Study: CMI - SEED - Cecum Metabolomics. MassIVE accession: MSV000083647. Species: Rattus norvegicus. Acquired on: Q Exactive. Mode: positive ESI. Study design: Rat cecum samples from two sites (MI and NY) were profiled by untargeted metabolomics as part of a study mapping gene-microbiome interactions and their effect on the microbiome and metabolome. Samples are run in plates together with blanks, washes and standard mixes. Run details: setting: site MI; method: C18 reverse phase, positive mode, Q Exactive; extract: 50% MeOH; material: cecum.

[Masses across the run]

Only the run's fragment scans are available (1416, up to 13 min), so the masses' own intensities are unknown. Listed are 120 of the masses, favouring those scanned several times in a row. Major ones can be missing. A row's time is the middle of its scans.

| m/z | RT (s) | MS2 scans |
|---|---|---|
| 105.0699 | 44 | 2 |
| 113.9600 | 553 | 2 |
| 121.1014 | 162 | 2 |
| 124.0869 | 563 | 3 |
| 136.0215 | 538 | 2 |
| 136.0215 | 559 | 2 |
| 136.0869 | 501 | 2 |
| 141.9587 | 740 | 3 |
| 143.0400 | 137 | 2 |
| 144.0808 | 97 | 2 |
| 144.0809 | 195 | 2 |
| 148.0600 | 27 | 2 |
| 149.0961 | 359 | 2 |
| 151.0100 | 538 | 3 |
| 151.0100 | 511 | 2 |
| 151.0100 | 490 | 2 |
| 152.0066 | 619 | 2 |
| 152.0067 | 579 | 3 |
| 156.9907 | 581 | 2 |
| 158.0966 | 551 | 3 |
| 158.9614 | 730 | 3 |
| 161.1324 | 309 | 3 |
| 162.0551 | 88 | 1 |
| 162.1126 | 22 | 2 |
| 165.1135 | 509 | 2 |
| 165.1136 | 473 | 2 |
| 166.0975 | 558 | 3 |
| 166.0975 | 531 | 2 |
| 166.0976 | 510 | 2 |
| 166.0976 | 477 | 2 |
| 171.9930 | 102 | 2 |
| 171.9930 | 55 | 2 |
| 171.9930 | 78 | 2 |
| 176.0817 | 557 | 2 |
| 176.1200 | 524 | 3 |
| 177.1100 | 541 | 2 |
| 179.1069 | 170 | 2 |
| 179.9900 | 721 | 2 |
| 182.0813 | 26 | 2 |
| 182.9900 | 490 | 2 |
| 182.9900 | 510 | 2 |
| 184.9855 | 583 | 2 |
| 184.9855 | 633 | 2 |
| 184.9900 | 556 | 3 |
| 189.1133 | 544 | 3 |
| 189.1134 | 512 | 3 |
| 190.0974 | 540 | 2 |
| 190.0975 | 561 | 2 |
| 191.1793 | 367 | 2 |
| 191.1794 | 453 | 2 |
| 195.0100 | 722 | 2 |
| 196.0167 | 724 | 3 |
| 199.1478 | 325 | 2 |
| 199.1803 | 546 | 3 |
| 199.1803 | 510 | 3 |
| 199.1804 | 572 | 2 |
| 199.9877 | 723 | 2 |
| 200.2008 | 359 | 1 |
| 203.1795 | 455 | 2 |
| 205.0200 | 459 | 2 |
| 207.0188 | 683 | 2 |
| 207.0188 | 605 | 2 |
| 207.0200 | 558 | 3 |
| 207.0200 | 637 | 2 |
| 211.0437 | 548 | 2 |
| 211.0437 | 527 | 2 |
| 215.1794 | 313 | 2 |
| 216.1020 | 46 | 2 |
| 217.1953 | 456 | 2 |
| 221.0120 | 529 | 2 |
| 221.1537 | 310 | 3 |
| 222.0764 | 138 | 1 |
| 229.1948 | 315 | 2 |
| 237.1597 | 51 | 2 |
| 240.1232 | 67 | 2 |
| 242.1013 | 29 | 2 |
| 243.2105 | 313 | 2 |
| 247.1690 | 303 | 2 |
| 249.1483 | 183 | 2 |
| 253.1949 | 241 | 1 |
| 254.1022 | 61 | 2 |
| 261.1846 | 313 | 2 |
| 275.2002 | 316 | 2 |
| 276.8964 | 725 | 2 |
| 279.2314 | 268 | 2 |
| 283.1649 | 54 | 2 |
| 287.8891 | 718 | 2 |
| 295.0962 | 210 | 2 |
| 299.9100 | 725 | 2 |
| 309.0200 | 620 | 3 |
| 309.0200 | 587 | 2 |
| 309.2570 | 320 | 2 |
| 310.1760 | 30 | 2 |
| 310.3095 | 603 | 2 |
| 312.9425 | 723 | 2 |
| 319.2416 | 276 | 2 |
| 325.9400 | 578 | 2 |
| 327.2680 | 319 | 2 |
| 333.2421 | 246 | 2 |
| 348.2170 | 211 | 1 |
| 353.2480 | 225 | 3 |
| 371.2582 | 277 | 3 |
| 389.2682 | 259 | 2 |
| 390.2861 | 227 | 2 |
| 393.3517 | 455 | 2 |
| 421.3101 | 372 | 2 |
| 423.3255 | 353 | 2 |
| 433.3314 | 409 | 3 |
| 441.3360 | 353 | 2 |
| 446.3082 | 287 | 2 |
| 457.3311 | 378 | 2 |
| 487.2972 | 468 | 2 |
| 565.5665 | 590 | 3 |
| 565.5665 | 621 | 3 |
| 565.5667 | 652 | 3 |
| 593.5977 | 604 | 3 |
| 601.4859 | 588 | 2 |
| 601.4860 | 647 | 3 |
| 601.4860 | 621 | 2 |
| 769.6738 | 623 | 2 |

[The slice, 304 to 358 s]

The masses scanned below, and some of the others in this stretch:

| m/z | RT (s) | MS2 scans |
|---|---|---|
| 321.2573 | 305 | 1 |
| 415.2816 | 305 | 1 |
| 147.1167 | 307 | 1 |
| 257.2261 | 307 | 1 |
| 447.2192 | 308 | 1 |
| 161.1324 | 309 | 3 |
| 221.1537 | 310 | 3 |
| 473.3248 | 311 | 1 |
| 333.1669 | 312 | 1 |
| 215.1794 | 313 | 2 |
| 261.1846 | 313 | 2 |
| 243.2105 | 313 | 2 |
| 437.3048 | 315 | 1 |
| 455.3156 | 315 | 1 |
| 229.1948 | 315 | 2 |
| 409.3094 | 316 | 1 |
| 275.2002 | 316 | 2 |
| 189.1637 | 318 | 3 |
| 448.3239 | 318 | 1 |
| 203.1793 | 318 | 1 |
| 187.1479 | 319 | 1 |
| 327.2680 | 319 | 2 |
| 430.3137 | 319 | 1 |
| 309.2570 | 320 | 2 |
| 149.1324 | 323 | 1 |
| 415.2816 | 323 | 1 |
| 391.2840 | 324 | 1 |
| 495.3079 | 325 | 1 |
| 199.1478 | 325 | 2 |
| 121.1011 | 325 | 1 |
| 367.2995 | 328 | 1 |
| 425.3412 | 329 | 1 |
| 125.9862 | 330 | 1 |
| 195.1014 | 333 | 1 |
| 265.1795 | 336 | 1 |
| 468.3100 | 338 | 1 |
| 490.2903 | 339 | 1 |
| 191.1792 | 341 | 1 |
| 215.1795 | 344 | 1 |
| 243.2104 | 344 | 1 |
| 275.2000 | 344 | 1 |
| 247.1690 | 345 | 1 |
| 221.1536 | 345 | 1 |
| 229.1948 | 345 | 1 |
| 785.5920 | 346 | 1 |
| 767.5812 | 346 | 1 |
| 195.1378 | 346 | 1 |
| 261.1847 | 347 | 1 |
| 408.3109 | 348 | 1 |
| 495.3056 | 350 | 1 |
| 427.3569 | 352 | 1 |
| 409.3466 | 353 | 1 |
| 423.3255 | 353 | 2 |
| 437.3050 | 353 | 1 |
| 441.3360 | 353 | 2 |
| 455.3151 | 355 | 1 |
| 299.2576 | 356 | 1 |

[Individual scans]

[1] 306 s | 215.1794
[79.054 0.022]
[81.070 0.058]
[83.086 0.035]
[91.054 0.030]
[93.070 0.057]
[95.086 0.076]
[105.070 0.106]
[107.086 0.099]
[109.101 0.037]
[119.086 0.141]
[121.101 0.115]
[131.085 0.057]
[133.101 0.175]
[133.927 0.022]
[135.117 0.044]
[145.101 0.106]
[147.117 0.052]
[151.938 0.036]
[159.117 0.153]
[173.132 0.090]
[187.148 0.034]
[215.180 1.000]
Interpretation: Ion formula C16H23+; adduct and structure open. Possibly formed in the source.
Peak formulas, by exact mass: 79.054 C6H7+; 81.070 C6H9+; 83.086 C6H11+; 91.054 C7H7+; 93.070 C7H9+; 95.086 C7H11+; 105.070 C8H9+; 107.086 C8H11+; 109.101 C8H13+; 119.086 C9H11+; 121.101 C9H13+; 131.085 C10H11+; 133.101 C10H13+; 135.117 C10H15+; 145.101 C11H13+; 147.117 C11H15+; 159.117 C12H15+; 173.132 C13H17+; 187.148 C14H19+; 215.180 C16H23+ (precursor)

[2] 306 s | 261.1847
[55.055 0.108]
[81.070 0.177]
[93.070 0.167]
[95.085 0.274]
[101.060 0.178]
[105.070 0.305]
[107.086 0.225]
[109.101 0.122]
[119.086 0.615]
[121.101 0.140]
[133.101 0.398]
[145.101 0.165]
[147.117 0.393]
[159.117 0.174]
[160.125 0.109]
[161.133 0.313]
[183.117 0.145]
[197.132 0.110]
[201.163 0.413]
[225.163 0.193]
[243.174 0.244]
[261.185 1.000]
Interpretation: Ion formula C17H25O2+; adduct and structure open.
Peak formulas, by exact mass: 55.055 C4H7+; 81.070 C6H9+; 93.070 C7H9+; 95.085 C7H11+; 101.060 C5H9O2+; 105.070 C8H9+; 107.086 C8H11+; 109.101 C8H13+; 119.086 C9H11+; 121.101 C9H13+; 133.101 C10H13+; 145.101 C11H13+; 147.117 C11H15+; 159.117 C12H15+; 160.125 C12H16+•; 161.133 C12H17+; 183.117 C14H15+; 197.132 C15H17+; 201.163 C15H21+; 225.163 C17H21+; 243.174 C17H23O+; 261.185 C17H25O2+ (precursor)

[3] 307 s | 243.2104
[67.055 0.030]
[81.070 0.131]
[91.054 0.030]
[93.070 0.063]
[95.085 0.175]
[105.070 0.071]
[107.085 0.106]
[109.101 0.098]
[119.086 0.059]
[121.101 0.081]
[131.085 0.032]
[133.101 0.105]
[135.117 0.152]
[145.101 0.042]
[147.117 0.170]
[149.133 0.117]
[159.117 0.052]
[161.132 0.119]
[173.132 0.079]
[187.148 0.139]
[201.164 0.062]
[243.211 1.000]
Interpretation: Ion formula C18H27+; adduct and structure open.
Peak formulas, by exact mass: 67.055 C5H7+; 81.070 C6H9+; 91.054 C7H7+; 93.070 C7H9+; 95.085 C7H11+; 105.070 C8H9+; 107.085 C8H11+; 109.101 C8H13+; 119.086 C9H11+; 121.101 C9H13+; 131.085 C10H11+; 133.101 C10H13+; 135.117 C10H15+; 145.101 C11H13+; 147.117 C11H15+; 149.133 C11H17+; 159.117 C12H15+; 161.132 C12H17+; 173.132 C13H17+; 187.148 C14H19+; 201.164 C15H21+; 243.211 C18H27+ (precursor)

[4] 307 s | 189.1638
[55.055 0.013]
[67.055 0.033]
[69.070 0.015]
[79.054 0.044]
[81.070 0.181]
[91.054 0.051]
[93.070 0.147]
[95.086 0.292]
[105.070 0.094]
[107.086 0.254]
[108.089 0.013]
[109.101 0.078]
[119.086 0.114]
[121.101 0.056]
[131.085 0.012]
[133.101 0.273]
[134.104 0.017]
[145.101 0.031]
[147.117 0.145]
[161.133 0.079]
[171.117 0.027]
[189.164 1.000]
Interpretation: Ion formula C14H21+; adduct and structure open.
Peak formulas, by exact mass: 55.055 C4H7+; 67.055 C5H7+; 69.070 C5H9+; 79.054 C6H7+; 81.070 C6H9+; 91.054 C7H7+; 93.070 C7H9+; 95.086 C7H11+; 105.070 C8H9+; 107.086 C8H11+; 109.101 C8H13+; 119.086 C9H11+; 121.101 C9H13+; 131.085 C10H11+; 133.101 C10H13+; 145.101 C11H13+; 147.117 C11H15+; 161.133 C12H17+; 189.164 C14H21+ (precursor)

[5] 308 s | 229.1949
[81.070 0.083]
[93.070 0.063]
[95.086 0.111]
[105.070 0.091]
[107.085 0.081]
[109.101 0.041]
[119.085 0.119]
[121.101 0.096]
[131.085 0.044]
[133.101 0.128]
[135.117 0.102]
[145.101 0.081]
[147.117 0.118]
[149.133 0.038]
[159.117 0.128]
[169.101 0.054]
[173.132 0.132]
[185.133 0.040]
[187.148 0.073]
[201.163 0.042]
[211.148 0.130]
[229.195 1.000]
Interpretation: Ion formula C17H25+; adduct and structure open.
Peak formulas, by exact mass: 81.070 C6H9+; 93.070 C7H9+; 95.086 C7H11+; 105.070 C8H9+; 107.085 C8H11+; 109.101 C8H13+; 119.085 C9H11+; 121.101 C9H13+; 131.085 C10H11+; 133.101 C10H13+; 135.117 C10H15+; 145.101 C11H13+; 147.117 C11H15+; 149.133 C11H17+; 159.117 C12H15+; 173.132 C13H17+; 185.133 C14H17+; 187.148 C14H19+; 201.163 C15H21+; 229.195 C17H25+ (precursor)

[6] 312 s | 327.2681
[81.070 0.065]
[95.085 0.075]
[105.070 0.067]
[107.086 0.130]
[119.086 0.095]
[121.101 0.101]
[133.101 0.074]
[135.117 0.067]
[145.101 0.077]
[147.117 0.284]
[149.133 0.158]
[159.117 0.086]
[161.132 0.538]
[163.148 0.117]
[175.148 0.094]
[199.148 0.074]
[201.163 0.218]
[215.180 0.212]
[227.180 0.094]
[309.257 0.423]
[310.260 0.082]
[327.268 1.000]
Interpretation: Ion formula C23H35O+; adduct and structure open.
Peak formulas, by exact mass: 81.070 C6H9+; 95.085 C7H11+; 105.070 C8H9+; 107.086 C8H11+; 119.086 C9H11+; 121.101 C9H13+; 133.101 C10H13+; 135.117 C10H15+; 145.101 C11H13+; 147.117 C11H15+; 149.133 C11H17+; 159.117 C12H15+; 161.132 C12H17+; 163.148 C12H19+; 175.148 C13H19+; 199.148 C15H19+; 201.163 C15H21+; 215.180 C16H23+; 227.180 C17H23+; 309.257 C23H33+; 327.268 C23H35O+ (precursor)
Structure candidates for C23H34O [M+H]+, most likely first: 7% C=C1C=CCC23CCC4C(CCC5CC(O)CCC54C)C2CCC13; 6% C#CC(C)C1CCC2C3CC=C4CC(O)CCC4(C)C3CCC12C; 3% CC1CC(O)CC2CCC3=C4CCC5CCCCC5C4=CCC3C12; 84% none of these

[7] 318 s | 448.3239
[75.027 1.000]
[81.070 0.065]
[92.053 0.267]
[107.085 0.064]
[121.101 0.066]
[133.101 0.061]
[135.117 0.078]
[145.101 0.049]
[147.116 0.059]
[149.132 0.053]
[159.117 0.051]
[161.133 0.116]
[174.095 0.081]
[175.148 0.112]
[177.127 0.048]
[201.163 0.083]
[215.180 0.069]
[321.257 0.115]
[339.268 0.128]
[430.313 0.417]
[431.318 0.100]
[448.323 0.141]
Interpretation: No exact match. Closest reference: Met-CDCA, CSCCC(NC(=O)CCC(C)C1CCC2C3C(O)CC4CC(O)CCC4(C)C3CCC12C)C(=O)O ([M+H-H2O]+ 506.3299), shifted by -58.0055 (-C2H2O2). Ion formula C27H46NO2S+. The scaffold is a hypothesis.
Peak formulas, by exact mass: 75.027 C3H7S+; 81.070 C6H9+; 92.053 C3H10NS+; 107.085 C8H11+; 121.101 C9H13+; 133.101 C10H13+; 135.117 C10H15+; 145.101 C11H13+; 147.116 C11H15+; 149.132 C11H17+; 159.117 C12H15+; 161.133 C12H17+; 174.095 C8H16NOS+; 175.148 C13H19+; 177.127 C12H17O+; 201.163 C15H21+; 215.180 C16H23+; 321.257 C24H33+; 339.268 C24H35O+; 430.313 C27H44NOS+; 448.323 C27H46NO2S+ (precursor)

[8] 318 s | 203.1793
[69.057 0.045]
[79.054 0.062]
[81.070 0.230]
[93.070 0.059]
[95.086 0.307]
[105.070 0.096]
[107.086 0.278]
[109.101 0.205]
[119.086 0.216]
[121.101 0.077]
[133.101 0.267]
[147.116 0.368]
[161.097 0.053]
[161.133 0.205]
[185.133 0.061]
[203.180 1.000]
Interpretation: Ion formula C15H23+; adduct and structure open.
Peak formulas, by exact mass: 79.054 C6H7+; 81.070 C6H9+; 93.070 C7H9+; 95.086 C7H11+; 105.070 C8H9+; 107.086 C8H11+; 109.101 C8H13+; 119.086 C9H11+; 121.101 C9H13+; 133.101 C10H13+; 147.116 C11H15+; 161.133 C12H17+; 203.180 C15H23+ (precursor)

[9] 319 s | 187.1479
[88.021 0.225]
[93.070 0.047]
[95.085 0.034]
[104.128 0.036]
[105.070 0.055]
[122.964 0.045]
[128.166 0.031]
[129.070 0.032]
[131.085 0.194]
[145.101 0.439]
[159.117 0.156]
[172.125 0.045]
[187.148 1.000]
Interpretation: Ion formula C14H19+; adduct and structure open.
Peak formulas, by exact mass: 93.070 C7H9+; 95.085 C7H11+; 105.070 C8H9+; 129.070 C10H9+; 131.085 C10H11+; 145.101 C11H13+; 159.117 C12H15+; 172.125 C13H16+•; 187.148 C14H19+ (precursor)

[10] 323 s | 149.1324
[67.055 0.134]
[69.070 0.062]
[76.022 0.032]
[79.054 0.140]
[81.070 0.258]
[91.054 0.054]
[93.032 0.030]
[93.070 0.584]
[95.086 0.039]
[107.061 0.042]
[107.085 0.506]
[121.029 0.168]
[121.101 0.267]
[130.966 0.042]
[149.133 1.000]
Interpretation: Ion formula C11H17+; adduct and structure open.
Peak formulas, by exact mass: 67.055 C5H7+; 69.070 C5H9+; 79.054 C6H7+; 81.070 C6H9+; 91.054 C7H7+; 93.070 C7H9+; 95.086 C7H11+; 107.085 C8H11+; 121.101 C9H13+; 149.133 C11H17+ (precursor)

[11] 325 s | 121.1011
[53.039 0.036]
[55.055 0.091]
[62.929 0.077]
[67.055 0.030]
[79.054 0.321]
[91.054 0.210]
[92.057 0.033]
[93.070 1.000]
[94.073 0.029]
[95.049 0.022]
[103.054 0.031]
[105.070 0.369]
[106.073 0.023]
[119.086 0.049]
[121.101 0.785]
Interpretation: Ion formula C9H13+; adduct and structure open.
Peak formulas, by exact mass: 55.055 C4H7+; 79.054 C6H7+; 91.054 C7H7+; 93.070 C7H9+; 105.070 C8H9+; 121.101 C9H13+ (precursor)

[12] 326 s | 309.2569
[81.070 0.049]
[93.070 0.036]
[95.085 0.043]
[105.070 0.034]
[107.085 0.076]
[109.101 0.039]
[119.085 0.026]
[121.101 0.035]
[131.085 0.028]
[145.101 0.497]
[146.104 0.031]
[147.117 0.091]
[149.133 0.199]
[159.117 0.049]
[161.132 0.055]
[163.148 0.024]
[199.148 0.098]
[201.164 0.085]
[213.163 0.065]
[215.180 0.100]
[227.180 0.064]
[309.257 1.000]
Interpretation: Ion formula C23H33+; adduct and structure open. Possibly formed in the source.
Peak formulas, by exact mass: 81.070 C6H9+; 93.070 C7H9+; 95.085 C7H11+; 105.070 C8H9+; 107.085 C8H11+; 109.101 C8H13+; 119.085 C9H11+; 121.101 C9H13+; 131.085 C10H11+; 145.101 C11H13+; 147.117 C11H15+; 149.133 C11H17+; 159.117 C12H15+; 161.132 C12H17+; 163.148 C12H19+; 199.148 C15H19+; 201.164 C15H21+; 213.163 C16H21+; 215.180 C16H23+; 227.180 C17H23+; 309.257 C23H33+ (precursor)

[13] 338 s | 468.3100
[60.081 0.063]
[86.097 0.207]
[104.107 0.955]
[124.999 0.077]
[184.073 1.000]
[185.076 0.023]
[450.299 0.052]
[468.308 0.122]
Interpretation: Fragments are those of a lysophosphatidylcholine. Mass fits LPC 14:0, C22H46NO7P, as [M+H]+.
Peak formulas, by exact mass: 60.081 C3H10N+; 86.097 C5H12N+; 104.107 C5H14NO+; 124.999 C2H6O4P+; 184.073 C5H15NO4P+; 450.299 C22H45NO6P+; 468.308 C22H47NO7P+ (precursor)

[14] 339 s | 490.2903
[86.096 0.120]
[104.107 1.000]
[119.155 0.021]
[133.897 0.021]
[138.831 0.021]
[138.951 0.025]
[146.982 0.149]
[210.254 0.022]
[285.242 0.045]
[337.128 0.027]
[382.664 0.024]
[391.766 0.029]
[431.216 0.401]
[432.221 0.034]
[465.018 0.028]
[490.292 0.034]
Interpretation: Appears at about the same time as scan 13, and together they fit one molecule, C22H46NO7P, as [M+H]+ there and [M+Na]+ here. C22H46NO7P, seen as [M+Na]+: LPC 14:0. The spectrum gives chain length, not branching or attachment site.
Peak formulas, by exact mass: 86.096 C5H12N+; 104.107 C5H14NO+; 146.982 C2H5NaO4P+; 285.242 C17H33O3+; 431.216 C19H37NaO7P+; 490.292 C22H46NNaO7P+ (precursor)

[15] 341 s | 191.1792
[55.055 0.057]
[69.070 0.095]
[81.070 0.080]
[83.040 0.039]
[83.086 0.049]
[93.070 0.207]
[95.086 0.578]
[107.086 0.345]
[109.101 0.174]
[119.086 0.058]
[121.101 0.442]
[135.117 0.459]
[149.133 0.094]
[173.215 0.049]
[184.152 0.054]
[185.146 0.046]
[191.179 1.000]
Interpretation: Ion formula C14H23+; adduct and structure open.
Peak formulas, by exact mass: 55.055 C4H7+; 69.070 C5H9+; 81.070 C6H9+; 83.086 C6H11+; 93.070 C7H9+; 95.086 C7H11+; 107.086 C8H11+; 109.101 C8H13+; 119.086 C9H11+; 121.101 C9H13+; 135.117 C10H15+; 149.133 C11H17+; 191.179 C14H23+ (precursor)

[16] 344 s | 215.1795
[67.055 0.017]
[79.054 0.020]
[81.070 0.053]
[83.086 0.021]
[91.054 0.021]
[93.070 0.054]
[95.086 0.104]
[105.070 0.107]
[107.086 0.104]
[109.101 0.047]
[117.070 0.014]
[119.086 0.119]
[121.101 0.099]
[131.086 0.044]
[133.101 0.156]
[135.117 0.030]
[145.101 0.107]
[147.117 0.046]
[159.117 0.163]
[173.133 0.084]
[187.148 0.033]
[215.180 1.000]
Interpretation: Ion formula C16H23+; adduct and structure open.
Peak formulas, by exact mass: 67.055 C5H7+; 79.054 C6H7+; 81.070 C6H9+; 83.086 C6H11+; 91.054 C7H7+; 93.070 C7H9+; 95.086 C7H11+; 105.070 C8H9+; 107.086 C8H11+; 109.101 C8H13+; 117.070 C9H9+; 119.086 C9H11+; 121.101 C9H13+; 131.086 C10H11+; 133.101 C10H13+; 135.117 C10H15+; 145.101 C11H13+; 147.117 C11H15+; 159.117 C12H15+; 173.133 C13H17+; 187.148 C14H19+; 215.180 C16H23+ (precursor)

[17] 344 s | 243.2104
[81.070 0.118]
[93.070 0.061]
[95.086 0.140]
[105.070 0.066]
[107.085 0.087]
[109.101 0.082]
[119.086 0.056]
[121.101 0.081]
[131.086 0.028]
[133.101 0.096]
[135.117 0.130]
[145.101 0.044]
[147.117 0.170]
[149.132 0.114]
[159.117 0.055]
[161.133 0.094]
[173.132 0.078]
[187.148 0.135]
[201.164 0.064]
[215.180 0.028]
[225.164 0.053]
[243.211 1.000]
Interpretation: Ion formula C18H27+; adduct and structure open.
Peak formulas, by exact mass: 81.070 C6H9+; 93.070 C7H9+; 95.086 C7H11+; 105.070 C8H9+; 107.085 C8H11+; 109.101 C8H13+; 119.086 C9H11+; 121.101 C9H13+; 131.086 C10H11+; 133.101 C10H13+; 135.117 C10H15+; 145.101 C11H13+; 147.117 C11H15+; 149.132 C11H17+; 159.117 C12H15+; 161.133 C12H17+; 173.132 C13H17+; 187.148 C14H19+; 201.164 C15H21+; 215.180 C16H23+; 243.211 C18H27+ (precursor)

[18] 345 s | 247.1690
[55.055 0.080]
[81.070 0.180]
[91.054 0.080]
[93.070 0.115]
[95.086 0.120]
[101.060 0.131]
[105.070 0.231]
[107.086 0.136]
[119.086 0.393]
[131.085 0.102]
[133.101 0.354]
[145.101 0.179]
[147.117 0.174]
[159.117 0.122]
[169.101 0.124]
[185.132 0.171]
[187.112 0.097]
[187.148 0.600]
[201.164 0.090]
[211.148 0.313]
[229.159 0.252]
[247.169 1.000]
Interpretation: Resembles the [M+H-H2O]+ spectrum of 7-methylidene-10-oxo-4-propan-2-ylundec-5-enoic acid (C=C(C=CC(CCC(=O)O)C(C)C)CCC(C)=O, m/z 235.1693); the precursor differs by +C. That gives C16H23O2+. The scaffold is a hypothesis.
Peak formulas, by exact mass: 55.055 C4H7+; 81.070 C6H9+; 91.054 C7H7+; 93.070 C7H9+; 95.086 C7H11+; 101.060 C5H9O2+; 105.070 C8H9+; 107.086 C8H11+; 119.086 C9H11+; 131.085 C10H11+; 133.101 C10H13+; 145.101 C11H13+; 147.117 C11H15+; 159.117 C12H15+; 169.101 C13H13+; 185.132 C14H17+; 187.112 C13H15O+; 187.148 C14H19+; 211.148 C16H19+; 229.159 C16H21O+; 247.169 C16H23O2+ (precursor)

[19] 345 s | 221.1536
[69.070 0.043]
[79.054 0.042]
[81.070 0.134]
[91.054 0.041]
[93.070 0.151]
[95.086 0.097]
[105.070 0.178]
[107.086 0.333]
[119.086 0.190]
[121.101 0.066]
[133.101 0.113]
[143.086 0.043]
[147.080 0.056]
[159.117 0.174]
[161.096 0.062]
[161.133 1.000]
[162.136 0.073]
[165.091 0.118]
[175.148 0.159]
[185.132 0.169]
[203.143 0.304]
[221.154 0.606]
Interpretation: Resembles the [M+H-H2O]+ spectrum of Walleminone (C=C1CC(O)C(O)C(C)C(=O)CC2C1CC2(C)C, m/z 235.1693); the precursor differs by -CH2. That gives C14H21O2+. Treat the relationship as a lead only.
Peak formulas, by exact mass: 69.070 C5H9+; 79.054 C6H7+; 81.070 C6H9+; 91.054 C7H7+; 93.070 C7H9+; 95.086 C7H11+; 105.070 C8H9+; 107.086 C8H11+; 119.086 C9H11+; 121.101 C9H13+; 133.101 C10H13+; 143.086 C11H11+; 147.080 C10H11O+; 159.117 C12H15+; 161.096 C11H13O+; 161.133 C12H17+; 165.091 C10H13O2+; 175.148 C13H19+; 185.132 C14H17+; 203.143 C14H19O+; 221.154 C14H21O2+ (precursor)

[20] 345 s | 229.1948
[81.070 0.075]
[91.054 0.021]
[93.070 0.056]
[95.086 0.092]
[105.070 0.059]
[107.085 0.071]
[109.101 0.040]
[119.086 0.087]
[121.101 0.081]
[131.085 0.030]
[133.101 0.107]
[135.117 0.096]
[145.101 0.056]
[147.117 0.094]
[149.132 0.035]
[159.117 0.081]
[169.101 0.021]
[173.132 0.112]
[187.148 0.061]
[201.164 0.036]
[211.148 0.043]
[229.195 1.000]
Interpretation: Ion formula C17H25+; adduct and structure open.
Peak formulas, by exact mass: 81.070 C6H9+; 91.054 C7H7+; 93.070 C7H9+; 95.086 C7H11+; 105.070 C8H9+; 107.085 C8H11+; 109.101 C8H13+; 119.086 C9H11+; 121.101 C9H13+; 131.085 C10H11+; 133.101 C10H13+; 135.117 C10H15+; 145.101 C11H13+; 147.117 C11H15+; 149.132 C11H17+; 159.117 C12H15+; 173.132 C13H17+; 187.148 C14H19+; 201.164 C15H21+; 229.195 C17H25+ (precursor)

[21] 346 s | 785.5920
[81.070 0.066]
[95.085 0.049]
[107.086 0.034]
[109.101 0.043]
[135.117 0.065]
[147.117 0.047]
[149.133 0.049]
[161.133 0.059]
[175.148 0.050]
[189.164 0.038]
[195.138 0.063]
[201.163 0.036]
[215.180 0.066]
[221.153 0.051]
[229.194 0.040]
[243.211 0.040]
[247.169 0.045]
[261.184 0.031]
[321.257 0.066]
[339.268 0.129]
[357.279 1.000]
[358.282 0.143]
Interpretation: Ion formula C48H81O8+; adduct and structure open.
Peak formulas, by exact mass: 81.070 C6H9+; 95.085 C7H11+; 109.101 C8H13+; 135.117 C10H15+; 147.117 C11H15+; 149.133 C11H17+; 161.133 C12H17+; 175.148 C13H19+; 195.138 C12H19O2+; 215.180 C16H23+; 221.153 C14H21O2+; 243.211 C18H27+; 247.169 C16H23O2+; 321.257 C24H33+; 339.268 C24H35O+; 357.279 C24H37O2+

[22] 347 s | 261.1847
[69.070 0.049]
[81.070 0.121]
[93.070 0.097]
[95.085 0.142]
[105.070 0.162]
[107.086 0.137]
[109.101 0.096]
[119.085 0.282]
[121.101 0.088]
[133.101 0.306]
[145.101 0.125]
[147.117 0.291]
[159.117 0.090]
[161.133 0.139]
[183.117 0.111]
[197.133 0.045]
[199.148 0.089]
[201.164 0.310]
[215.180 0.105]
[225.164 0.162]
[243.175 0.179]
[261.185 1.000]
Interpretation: Ion formula C17H25O2+; adduct and structure open. Possibly formed in the source.
Peak formulas, by exact mass: 69.070 C5H9+; 81.070 C6H9+; 93.070 C7H9+; 95.085 C7H11+; 105.070 C8H9+; 107.086 C8H11+; 109.101 C8H13+; 119.085 C9H11+; 121.101 C9H13+; 133.101 C10H13+; 145.101 C11H13+; 147.117 C11H15+; 159.117 C12H15+; 161.133 C12H17+; 183.117 C14H15+; 197.133 C15H17+; 199.148 C15H19+; 201.164 C15H21+; 215.180 C16H23+; 225.164 C17H21+; 243.175 C17H23O+; 261.185 C17H25O2+ (precursor)

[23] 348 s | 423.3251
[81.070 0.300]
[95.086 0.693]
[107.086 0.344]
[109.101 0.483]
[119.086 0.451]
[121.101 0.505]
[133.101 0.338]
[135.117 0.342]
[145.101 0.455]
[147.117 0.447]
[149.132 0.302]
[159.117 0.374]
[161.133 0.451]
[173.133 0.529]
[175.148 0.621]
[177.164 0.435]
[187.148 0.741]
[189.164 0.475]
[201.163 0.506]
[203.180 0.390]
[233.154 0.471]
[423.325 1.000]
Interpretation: Ion formula C29H43O2+; adduct and structure open.
Peak formulas, by exact mass: 81.070 C6H9+; 95.086 C7H11+; 107.086 C8H11+; 109.101 C8H13+; 119.086 C9H11+; 121.101 C9H13+; 133.101 C10H13+; 135.117 C10H15+; 145.101 C11H13+; 147.117 C11H15+; 149.132 C11H17+; 159.117 C12H15+; 161.133 C12H17+; 173.133 C13H17+; 175.148 C13H19+; 177.164 C13H21+; 187.148 C14H19+; 189.164 C14H21+; 201.163 C15H21+; 203.180 C15H23+; 233.154 C15H21O2+; 423.325 C29H43O2+ (precursor)

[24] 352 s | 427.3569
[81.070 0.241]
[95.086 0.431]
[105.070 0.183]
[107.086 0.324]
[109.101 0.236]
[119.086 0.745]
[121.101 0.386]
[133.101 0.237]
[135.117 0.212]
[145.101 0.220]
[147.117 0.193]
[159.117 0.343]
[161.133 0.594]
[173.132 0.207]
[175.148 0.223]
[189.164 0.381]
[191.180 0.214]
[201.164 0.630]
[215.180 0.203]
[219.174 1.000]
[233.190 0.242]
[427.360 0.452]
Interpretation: Ion formula C29H47O2+; adduct and structure open.
Peak formulas, by exact mass: 81.070 C6H9+; 95.086 C7H11+; 105.070 C8H9+; 107.086 C8H11+; 109.101 C8H13+; 119.086 C9H11+; 121.101 C9H13+; 133.101 C10H13+; 135.117 C10H15+; 145.101 C11H13+; 147.117 C11H15+; 159.117 C12H15+; 161.133 C12H17+; 173.132 C13H17+; 175.148 C13H19+; 189.164 C14H21+; 191.180 C14H23+; 201.164 C15H21+; 215.180 C16H23+; 219.174 C15H23O+; 233.190 C16H25O+; 427.360 C29H47O2+ (precursor)

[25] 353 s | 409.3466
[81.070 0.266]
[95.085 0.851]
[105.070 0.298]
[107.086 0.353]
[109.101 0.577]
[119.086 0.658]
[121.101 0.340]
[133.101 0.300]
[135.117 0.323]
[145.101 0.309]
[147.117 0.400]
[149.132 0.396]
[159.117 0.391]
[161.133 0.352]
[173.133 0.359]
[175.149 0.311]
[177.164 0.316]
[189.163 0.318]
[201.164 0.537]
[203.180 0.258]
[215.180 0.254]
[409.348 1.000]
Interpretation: Ion formula C29H45O+; adduct and structure open.
Peak formulas, by exact mass: 81.070 C6H9+; 95.085 C7H11+; 105.070 C8H9+; 107.086 C8H11+; 109.101 C8H13+; 119.086 C9H11+; 121.101 C9H13+; 133.101 C10H13+; 135.117 C10H15+; 145.101 C11H13+; 147.117 C11H15+; 149.132 C11H17+; 159.117 C12H15+; 161.133 C12H17+; 173.133 C13H17+; 175.149 C13H19+; 177.164 C13H21+; 189.163 C14H21+; 201.164 C15H21+; 203.180 C15H23+; 215.180 C16H23+; 409.348 C29H45O+ (precursor)

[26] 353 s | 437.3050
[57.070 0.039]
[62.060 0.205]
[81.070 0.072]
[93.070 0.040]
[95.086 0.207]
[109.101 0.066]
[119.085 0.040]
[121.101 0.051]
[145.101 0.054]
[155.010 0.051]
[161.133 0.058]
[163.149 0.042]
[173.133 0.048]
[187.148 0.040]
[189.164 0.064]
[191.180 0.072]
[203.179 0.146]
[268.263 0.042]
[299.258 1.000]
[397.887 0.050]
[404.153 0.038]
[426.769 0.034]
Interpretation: Tentative composition C29H41O3+. This scan alone may not settle the call.
Peak formulas, by exact mass: 81.070 C6H9+; 95.086 C7H11+; 109.101 C8H13+; 121.101 C9H13+; 145.101 C11H13+; 161.133 C12H17+; 163.149 C12H19+; 173.133 C13H17+; 187.148 C14H19+; 189.164 C14H21+; 191.180 C14H23+; 203.179 C15H23+; 299.258 C18H35O3+

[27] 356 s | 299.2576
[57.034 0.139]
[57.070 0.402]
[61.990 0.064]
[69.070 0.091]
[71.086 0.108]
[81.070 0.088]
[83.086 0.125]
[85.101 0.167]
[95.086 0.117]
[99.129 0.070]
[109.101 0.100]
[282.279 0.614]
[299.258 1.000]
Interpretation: Ion formula C18H35O3+; adduct and structure open. This scan alone may not settle the call.
Peak formulas, by exact mass: 57.034 C3H5O+; 57.070 C4H9+; 69.070 C5H9+; 71.086 C5H11+; 81.070 C6H9+; 83.086 C6H11+; 85.101 C6H13+; 95.086 C7H11+; 109.101 C8H13+; 299.258 C18H35O3+ (precursor)

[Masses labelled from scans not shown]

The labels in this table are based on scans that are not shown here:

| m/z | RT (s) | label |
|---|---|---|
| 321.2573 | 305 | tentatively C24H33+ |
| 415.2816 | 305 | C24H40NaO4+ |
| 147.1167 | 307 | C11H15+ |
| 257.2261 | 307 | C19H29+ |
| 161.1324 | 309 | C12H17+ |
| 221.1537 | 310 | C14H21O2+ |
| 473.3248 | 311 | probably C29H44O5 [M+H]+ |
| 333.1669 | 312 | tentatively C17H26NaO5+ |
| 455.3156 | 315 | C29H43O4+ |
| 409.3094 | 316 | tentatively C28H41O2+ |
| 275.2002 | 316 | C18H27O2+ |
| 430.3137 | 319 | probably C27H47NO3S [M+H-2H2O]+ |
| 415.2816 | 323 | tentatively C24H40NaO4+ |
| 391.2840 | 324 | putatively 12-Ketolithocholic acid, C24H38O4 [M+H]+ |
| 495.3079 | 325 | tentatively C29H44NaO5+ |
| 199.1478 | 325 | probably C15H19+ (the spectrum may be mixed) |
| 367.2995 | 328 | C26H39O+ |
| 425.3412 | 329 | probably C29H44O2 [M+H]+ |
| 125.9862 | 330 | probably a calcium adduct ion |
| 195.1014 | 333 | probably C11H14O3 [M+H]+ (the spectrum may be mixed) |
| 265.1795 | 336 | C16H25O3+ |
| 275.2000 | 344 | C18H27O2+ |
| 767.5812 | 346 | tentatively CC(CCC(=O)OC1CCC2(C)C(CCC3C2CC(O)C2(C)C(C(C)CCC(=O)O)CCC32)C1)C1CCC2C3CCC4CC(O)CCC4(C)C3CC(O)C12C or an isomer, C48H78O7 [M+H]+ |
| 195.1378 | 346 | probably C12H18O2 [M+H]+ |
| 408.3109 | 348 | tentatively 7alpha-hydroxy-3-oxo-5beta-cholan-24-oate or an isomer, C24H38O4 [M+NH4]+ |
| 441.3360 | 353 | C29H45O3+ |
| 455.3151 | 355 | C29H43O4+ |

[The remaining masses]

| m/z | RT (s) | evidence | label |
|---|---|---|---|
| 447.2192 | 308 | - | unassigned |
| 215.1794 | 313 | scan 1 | C16H23+ |
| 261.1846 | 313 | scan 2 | C17H25O2+ |
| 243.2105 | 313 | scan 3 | C18H27+ |
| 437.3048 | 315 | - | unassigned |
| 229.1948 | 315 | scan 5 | C17H25+ |
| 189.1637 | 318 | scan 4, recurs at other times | C14H21+ (perhaps background, or a peak's tail) |
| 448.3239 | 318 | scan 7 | C27H46NO2S+ |
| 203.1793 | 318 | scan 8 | C15H23+ |
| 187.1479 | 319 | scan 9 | C14H19+ |
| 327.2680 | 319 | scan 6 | C23H35O+ |
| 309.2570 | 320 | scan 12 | probably C23H33+ |
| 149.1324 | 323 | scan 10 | C11H17+ |
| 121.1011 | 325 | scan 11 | C9H13+ |
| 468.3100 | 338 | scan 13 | LPC 14:0, C22H46NO7P [M+H]+ |
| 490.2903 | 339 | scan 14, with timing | probably [M+Na]+ of the molecule that gives 468.3100 (LPC 14:0) |
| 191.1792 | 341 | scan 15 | C14H23+ |
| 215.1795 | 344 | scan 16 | C16H23+ |
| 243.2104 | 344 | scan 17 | C18H27+ |
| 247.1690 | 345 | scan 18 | C16H23O2+ |
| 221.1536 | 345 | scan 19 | C14H21O2+ |
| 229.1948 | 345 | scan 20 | C17H25+ |
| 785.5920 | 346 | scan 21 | C48H81O8+ |
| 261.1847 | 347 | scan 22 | C17H25O2+ |
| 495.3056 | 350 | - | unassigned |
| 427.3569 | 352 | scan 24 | C29H47O2+ |
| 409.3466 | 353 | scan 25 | C29H45O+ |
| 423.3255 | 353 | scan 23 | C29H43O2+ |
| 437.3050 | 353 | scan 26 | tentatively C29H41O3+ |
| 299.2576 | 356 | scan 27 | probably C18H35O3+ |

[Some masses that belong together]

- At 338 s, 2 masses probably come from one molecule, LPC 14:0 (C22H46NO7P): 468.3100 [M+H]+ and 490.2903 [M+Na]+.